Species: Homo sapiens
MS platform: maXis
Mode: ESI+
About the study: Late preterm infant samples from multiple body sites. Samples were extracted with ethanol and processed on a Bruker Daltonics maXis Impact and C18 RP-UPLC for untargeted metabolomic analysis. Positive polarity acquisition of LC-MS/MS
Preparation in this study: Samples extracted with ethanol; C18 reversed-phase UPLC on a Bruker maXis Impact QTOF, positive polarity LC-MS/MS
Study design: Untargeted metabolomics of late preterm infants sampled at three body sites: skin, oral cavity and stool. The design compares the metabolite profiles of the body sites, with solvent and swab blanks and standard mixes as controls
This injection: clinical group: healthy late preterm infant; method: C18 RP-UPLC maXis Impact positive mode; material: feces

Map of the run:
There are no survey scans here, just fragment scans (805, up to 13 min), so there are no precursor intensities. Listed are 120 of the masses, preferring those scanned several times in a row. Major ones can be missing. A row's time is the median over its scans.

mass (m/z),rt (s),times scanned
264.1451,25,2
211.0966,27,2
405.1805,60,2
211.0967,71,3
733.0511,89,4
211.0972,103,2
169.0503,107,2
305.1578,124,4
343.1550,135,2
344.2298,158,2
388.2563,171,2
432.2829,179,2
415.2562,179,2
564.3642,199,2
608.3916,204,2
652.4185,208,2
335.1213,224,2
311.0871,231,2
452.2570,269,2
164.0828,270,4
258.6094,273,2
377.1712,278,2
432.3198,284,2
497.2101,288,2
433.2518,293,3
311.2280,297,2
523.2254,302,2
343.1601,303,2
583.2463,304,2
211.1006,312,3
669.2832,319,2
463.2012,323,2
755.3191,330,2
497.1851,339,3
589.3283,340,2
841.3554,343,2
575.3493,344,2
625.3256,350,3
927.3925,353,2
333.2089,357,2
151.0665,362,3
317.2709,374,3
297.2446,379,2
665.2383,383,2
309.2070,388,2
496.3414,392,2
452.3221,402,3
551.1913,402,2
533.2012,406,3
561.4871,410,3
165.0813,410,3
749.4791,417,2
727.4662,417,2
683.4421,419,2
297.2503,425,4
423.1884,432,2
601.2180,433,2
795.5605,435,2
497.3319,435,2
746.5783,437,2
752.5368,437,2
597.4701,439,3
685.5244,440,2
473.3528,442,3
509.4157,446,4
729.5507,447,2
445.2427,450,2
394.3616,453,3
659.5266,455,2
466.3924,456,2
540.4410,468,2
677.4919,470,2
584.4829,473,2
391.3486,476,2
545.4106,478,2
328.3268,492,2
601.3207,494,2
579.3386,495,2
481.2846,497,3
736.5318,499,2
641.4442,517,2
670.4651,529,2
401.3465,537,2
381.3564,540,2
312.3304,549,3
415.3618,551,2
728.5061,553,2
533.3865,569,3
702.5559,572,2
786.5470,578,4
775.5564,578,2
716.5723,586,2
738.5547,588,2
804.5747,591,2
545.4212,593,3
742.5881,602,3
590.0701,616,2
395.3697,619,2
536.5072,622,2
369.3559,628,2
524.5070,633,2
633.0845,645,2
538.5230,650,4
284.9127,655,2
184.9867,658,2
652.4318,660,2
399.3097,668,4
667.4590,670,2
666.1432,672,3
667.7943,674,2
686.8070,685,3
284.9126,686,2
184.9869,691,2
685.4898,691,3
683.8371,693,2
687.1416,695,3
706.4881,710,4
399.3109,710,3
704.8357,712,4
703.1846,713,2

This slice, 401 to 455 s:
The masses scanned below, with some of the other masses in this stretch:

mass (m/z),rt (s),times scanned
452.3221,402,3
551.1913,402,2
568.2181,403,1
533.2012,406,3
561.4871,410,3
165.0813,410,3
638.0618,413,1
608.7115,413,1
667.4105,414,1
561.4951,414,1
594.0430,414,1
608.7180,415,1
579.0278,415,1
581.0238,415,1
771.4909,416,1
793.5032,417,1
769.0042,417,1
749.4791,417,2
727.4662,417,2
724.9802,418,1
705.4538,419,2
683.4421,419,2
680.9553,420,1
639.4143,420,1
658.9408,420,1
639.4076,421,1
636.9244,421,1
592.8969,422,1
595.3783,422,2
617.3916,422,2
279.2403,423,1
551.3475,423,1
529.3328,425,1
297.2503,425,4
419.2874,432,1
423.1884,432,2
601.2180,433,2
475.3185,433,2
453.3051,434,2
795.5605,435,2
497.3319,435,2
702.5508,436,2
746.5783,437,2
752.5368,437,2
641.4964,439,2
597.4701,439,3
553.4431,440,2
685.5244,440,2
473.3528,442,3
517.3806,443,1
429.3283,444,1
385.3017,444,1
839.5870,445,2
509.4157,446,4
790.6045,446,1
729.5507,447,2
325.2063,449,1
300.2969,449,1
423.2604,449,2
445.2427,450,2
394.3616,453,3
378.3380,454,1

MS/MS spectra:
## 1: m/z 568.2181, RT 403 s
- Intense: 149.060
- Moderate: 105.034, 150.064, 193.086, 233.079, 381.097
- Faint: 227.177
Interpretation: Likely formula C30H30O10 ([M+NH4]+, ion C30H34NO10+).
Chance of each structure for C30H30O10 [M+NH4]+: 0.19 O=C(OCCOCCOC(=O)c1ccccc1C(=O)OCCOCCOC(=O)c1ccccc1)c1ccccc1 (in silico); 0.81 not listed

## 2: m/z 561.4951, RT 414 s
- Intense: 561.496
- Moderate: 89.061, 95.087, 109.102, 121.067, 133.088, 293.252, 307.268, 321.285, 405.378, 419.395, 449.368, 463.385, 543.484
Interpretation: Losses from the precursor: H2O to 543.484. Ion formula C36H65O4+; adduct and structure open. A better scan would help confirm this.

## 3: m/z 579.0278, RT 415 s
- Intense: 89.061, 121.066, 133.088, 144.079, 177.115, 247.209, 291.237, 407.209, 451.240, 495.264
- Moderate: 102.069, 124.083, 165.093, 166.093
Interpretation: Fragments with one fitting formula: 89.061 C4H9O2+. Commonly read as 89.061 (polyethylene glycol unit), though other structures fit.

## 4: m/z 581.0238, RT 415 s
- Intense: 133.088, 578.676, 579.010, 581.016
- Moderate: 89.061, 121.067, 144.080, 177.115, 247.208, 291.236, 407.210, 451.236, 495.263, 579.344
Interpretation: Fragments with one fitting formula: 89.061 C4H9O2+. Commonly read as 89.061 (polyethylene glycol unit), though other structures fit.

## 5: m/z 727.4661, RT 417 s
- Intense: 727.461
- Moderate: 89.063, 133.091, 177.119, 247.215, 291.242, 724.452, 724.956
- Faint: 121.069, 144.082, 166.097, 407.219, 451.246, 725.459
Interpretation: Best ion formula, uncertain: C37H68NaO12+. Another ion of the same compound would help confirm this.

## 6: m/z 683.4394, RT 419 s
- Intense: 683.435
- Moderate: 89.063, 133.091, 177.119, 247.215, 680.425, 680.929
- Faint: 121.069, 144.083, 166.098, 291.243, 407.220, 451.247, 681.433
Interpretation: Best ion formula, uncertain: C35H64NaO11+. A better scan would help confirm this.

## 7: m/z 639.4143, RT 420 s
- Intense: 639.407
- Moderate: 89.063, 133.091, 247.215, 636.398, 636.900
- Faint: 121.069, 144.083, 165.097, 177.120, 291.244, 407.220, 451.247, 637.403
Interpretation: Best ion formula, uncertain: C33H60NaO10+. A better scan would help confirm this.

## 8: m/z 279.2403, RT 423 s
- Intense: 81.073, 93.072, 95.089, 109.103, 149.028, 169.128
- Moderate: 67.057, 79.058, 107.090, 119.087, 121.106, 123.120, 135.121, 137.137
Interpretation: Unknown.

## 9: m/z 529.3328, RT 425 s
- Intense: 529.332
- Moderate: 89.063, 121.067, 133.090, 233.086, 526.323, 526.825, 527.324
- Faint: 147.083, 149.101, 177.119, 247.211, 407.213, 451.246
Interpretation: Best ion formula, uncertain: C26H51NaO7P+. Another ion of the same compound would help confirm this.

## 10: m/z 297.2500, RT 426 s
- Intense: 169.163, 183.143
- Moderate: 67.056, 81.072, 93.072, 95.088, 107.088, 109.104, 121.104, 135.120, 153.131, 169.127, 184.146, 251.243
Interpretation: Losses from the precursor: CH2O2 to 251.243. Fragments with one fitting formula: 95.088 C7H11+, 93.072 C7H9+, 81.072 C6H9+, 67.056 C5H7+.

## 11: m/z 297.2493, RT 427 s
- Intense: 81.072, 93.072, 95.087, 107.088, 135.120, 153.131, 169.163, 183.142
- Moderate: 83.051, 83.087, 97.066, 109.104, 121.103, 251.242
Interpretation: Losses from the precursor: CH2O2 to 251.242. Fragments with one fitting formula: 95.087 C7H11+, 93.072 C7H9+, 83.087 C6H11+, 83.051 C5H7O+, 81.072 C6H9+.

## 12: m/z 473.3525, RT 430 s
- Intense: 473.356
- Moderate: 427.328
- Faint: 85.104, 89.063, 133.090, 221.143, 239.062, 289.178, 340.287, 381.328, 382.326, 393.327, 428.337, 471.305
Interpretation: Best ion formula, uncertain: C26H49O7+. A better scan would help confirm this.

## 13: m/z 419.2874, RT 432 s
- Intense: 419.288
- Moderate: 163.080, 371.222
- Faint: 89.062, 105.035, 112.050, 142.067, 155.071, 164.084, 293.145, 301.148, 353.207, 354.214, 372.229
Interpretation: Fragments with one fitting formula: 142.067 C10H8N+, 112.050 C4H6N3O+, 89.062 C4H9O2+.

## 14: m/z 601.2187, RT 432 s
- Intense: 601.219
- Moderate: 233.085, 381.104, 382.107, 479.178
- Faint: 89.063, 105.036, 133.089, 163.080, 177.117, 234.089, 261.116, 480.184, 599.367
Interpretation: Best ion formula, uncertain: C25H38NaO15+. The call may need more than this one scan.

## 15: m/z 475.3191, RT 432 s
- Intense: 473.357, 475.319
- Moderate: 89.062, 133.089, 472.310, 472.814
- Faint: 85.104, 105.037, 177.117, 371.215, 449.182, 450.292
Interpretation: Best ion formula, uncertain: C27H43N2O5+. The call may need more than this one scan.

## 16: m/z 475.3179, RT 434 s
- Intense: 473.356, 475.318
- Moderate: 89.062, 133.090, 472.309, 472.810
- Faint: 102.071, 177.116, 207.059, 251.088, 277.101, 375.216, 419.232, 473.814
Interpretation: Best ion formula, uncertain: C27H43N2O5+. The call may need more than this one scan.

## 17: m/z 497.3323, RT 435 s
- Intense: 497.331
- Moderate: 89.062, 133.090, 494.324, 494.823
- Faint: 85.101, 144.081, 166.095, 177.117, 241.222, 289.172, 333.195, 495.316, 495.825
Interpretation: Fragments with one fitting formula: 89.062 C4H9O2+, 85.101 C6H13+. Commonly read as 89.062 (polyethylene glycol unit), though other structures fit.

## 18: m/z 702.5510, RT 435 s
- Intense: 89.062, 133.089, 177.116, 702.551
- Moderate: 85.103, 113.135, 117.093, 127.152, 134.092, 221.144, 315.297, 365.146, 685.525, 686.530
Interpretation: Losses from the precursor: NH3 to 685.525. Fragments with one fitting formula: 89.062 C4H9O2+, 85.103 C6H13+. Commonly read as 89.062 (polyethylene glycol unit), though other structures fit. Tentative formulas, best first: C39H76NO9+ 0.22.

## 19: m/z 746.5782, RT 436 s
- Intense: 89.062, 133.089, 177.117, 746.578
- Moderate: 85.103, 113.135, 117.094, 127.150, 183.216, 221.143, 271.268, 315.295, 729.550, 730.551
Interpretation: Losses from the precursor: NH3 to 729.550. Fragments with one fitting formula: 127.150 C9H19+, 113.135 C8H17+, 89.062 C4H9O2+, 85.103 C6H13+. Commonly read as 89.062 (polyethylene glycol unit), though other structures fit.

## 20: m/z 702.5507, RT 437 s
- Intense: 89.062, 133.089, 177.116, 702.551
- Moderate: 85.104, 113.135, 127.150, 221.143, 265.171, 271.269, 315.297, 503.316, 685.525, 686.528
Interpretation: Losses from the precursor: NH3 to 685.525. Fragments with one fitting formula: 127.150 C9H19+, 89.062 C4H9O2+. Commonly read as 89.062 (polyethylene glycol unit), though other structures fit.

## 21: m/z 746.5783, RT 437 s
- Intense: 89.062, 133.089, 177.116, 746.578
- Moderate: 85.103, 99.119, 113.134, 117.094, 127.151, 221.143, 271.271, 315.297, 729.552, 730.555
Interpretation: Losses from the precursor: NH3 to 729.552. Fragments with one fitting formula: 113.134 C8H17+, 99.119 C7H15+, 89.062 C4H9O2+, 85.103 C6H13+. Commonly read as 89.062 (polyethylene glycol unit), though other structures fit.

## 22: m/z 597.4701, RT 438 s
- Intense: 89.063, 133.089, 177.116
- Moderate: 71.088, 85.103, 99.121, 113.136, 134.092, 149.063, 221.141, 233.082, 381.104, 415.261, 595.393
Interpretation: Fragments with one fitting formula: 85.103 C6H13+, 71.088 C5H11+.

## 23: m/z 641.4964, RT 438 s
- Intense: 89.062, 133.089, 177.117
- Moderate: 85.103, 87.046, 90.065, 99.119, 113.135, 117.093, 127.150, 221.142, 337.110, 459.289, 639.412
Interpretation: Fragments with one fitting formula: 127.150 C9H19+, 113.135 C8H17+, 99.119 C7H15+, 87.046 C4H7O2+, 85.103 C6H13+.

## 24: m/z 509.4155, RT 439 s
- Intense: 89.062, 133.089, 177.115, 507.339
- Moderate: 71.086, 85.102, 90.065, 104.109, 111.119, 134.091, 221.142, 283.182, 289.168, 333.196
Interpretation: Fragments with one fitting formula: 104.109 C5H14NO+, 89.062 C4H9O2+, 85.102 C6H13+, 71.086 C5H11+. Commonly read as 89.062 (polyethylene glycol unit), though other structures fit.

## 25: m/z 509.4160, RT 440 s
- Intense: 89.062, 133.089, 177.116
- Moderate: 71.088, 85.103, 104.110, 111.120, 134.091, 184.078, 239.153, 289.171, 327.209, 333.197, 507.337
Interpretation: Fragments with one fitting formula: 89.062 C4H9O2+, 85.103 C6H13+. Commonly read as 89.062 (polyethylene glycol unit), though other structures fit.

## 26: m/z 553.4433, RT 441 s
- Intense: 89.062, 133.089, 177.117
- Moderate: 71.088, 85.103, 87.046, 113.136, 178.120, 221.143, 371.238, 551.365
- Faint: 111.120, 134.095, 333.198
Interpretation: Best ion formula, uncertain: C28H61N2O8+. Another ion of the same compound would help confirm this.

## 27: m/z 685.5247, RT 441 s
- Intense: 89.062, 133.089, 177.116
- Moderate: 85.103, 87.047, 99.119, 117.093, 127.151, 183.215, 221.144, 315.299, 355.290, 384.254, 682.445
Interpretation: Fragments with one fitting formula: 117.093 C6H13O2+, 99.119 C7H15+, 89.062 C4H9O2+, 85.103 C6H13+. Commonly read as 89.062 (polyethylene glycol unit), though other structures fit.

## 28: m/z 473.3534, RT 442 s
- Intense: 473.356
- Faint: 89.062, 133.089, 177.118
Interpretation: Best ion formula, uncertain: C26H49O7+. A better scan would help confirm this.

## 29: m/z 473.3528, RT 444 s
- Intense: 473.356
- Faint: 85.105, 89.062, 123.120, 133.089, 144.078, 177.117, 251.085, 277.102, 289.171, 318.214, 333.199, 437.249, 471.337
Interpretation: Best ion formula, uncertain: C26H49O7+. A better scan would help confirm this.

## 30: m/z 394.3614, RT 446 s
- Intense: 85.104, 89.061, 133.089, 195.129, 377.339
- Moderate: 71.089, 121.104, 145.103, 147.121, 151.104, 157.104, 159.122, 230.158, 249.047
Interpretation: Fragments with one fitting formula: 121.104 C9H13+, 89.061 C4H9O2+. Commonly read as 89.061 (polyethylene glycol unit), though other structures fit.

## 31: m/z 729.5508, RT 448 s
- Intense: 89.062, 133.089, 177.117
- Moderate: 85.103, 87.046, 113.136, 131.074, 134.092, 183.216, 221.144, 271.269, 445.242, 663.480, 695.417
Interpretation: Fragments with one fitting formula: 89.062 C4H9O2+, 87.046 C4H7O2+, 85.103 C6H13+. Commonly read as 89.062 (polyethylene glycol unit), though other structures fit.

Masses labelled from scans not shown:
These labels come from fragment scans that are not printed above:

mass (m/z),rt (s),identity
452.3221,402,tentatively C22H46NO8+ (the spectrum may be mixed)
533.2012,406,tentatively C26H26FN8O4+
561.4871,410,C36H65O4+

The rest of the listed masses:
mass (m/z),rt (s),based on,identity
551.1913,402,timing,probably [M+H]+ of the molecule that gives 568.2181 (C30H30O10)
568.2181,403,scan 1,probably C30H30O10 [M+NH4]+
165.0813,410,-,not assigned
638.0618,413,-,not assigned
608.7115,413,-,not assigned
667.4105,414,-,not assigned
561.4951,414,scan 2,probably C36H65O4+
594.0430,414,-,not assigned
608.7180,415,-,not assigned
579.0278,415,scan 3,not assigned
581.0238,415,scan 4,not assigned
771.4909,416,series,"probably an ethoxylated polymer, one of a series with steps of C2H4O"
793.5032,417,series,"probably an ethoxylated polymer, one of a series with steps of C2H4O"
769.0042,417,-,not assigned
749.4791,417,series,"probably an ethoxylated polymer, one of a series with steps of C2H4O"
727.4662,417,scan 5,"tentatively C37H68NaO12+, in a PEG-type series, so probably a contaminant"
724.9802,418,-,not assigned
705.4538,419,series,"probably an ethoxylated polymer, one of a series with steps of C2H4O"
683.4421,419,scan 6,"tentatively C35H64NaO11+, in a PEG-type series, so probably a contaminant"
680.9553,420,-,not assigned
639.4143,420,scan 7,tentatively C33H60NaO10+
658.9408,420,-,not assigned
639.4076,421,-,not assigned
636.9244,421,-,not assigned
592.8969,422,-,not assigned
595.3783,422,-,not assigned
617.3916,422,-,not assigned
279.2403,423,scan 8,not assigned
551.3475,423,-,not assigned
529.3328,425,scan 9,tentatively C26H51NaO7P+
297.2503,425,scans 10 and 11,not assigned
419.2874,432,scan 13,not assigned
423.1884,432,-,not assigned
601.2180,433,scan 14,tentatively C25H38NaO15+
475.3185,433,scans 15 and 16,tentatively C27H43N2O5+
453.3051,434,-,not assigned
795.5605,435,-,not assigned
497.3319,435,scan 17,not assigned
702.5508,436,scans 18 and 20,not assigned
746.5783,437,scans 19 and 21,not assigned
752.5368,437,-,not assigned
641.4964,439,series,"probably an ethoxylated polymer, one of a series with steps of C2H4O"
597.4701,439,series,"probably an ethoxylated polymer, one of a series with steps of C2H4O"
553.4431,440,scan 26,tentatively C28H61N2O8+
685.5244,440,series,"probably an ethoxylated polymer, one of a series with steps of C2H4O"
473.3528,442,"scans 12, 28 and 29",tentatively C26H49O7+
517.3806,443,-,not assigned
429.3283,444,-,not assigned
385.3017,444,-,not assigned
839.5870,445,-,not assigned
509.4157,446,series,"probably an ethoxylated polymer, one of a series with steps of C2H4O"
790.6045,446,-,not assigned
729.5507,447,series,"probably an ethoxylated polymer, one of a series with steps of C2H4O"
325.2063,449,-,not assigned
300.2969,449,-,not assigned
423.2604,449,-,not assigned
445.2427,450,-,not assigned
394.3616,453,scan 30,not assigned
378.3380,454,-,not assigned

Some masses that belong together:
- At 403 s, 2 masses probably come from one molecule, C30H30O10: 568.2181 [M+NH4]+ and 551.1913 [M+H]+.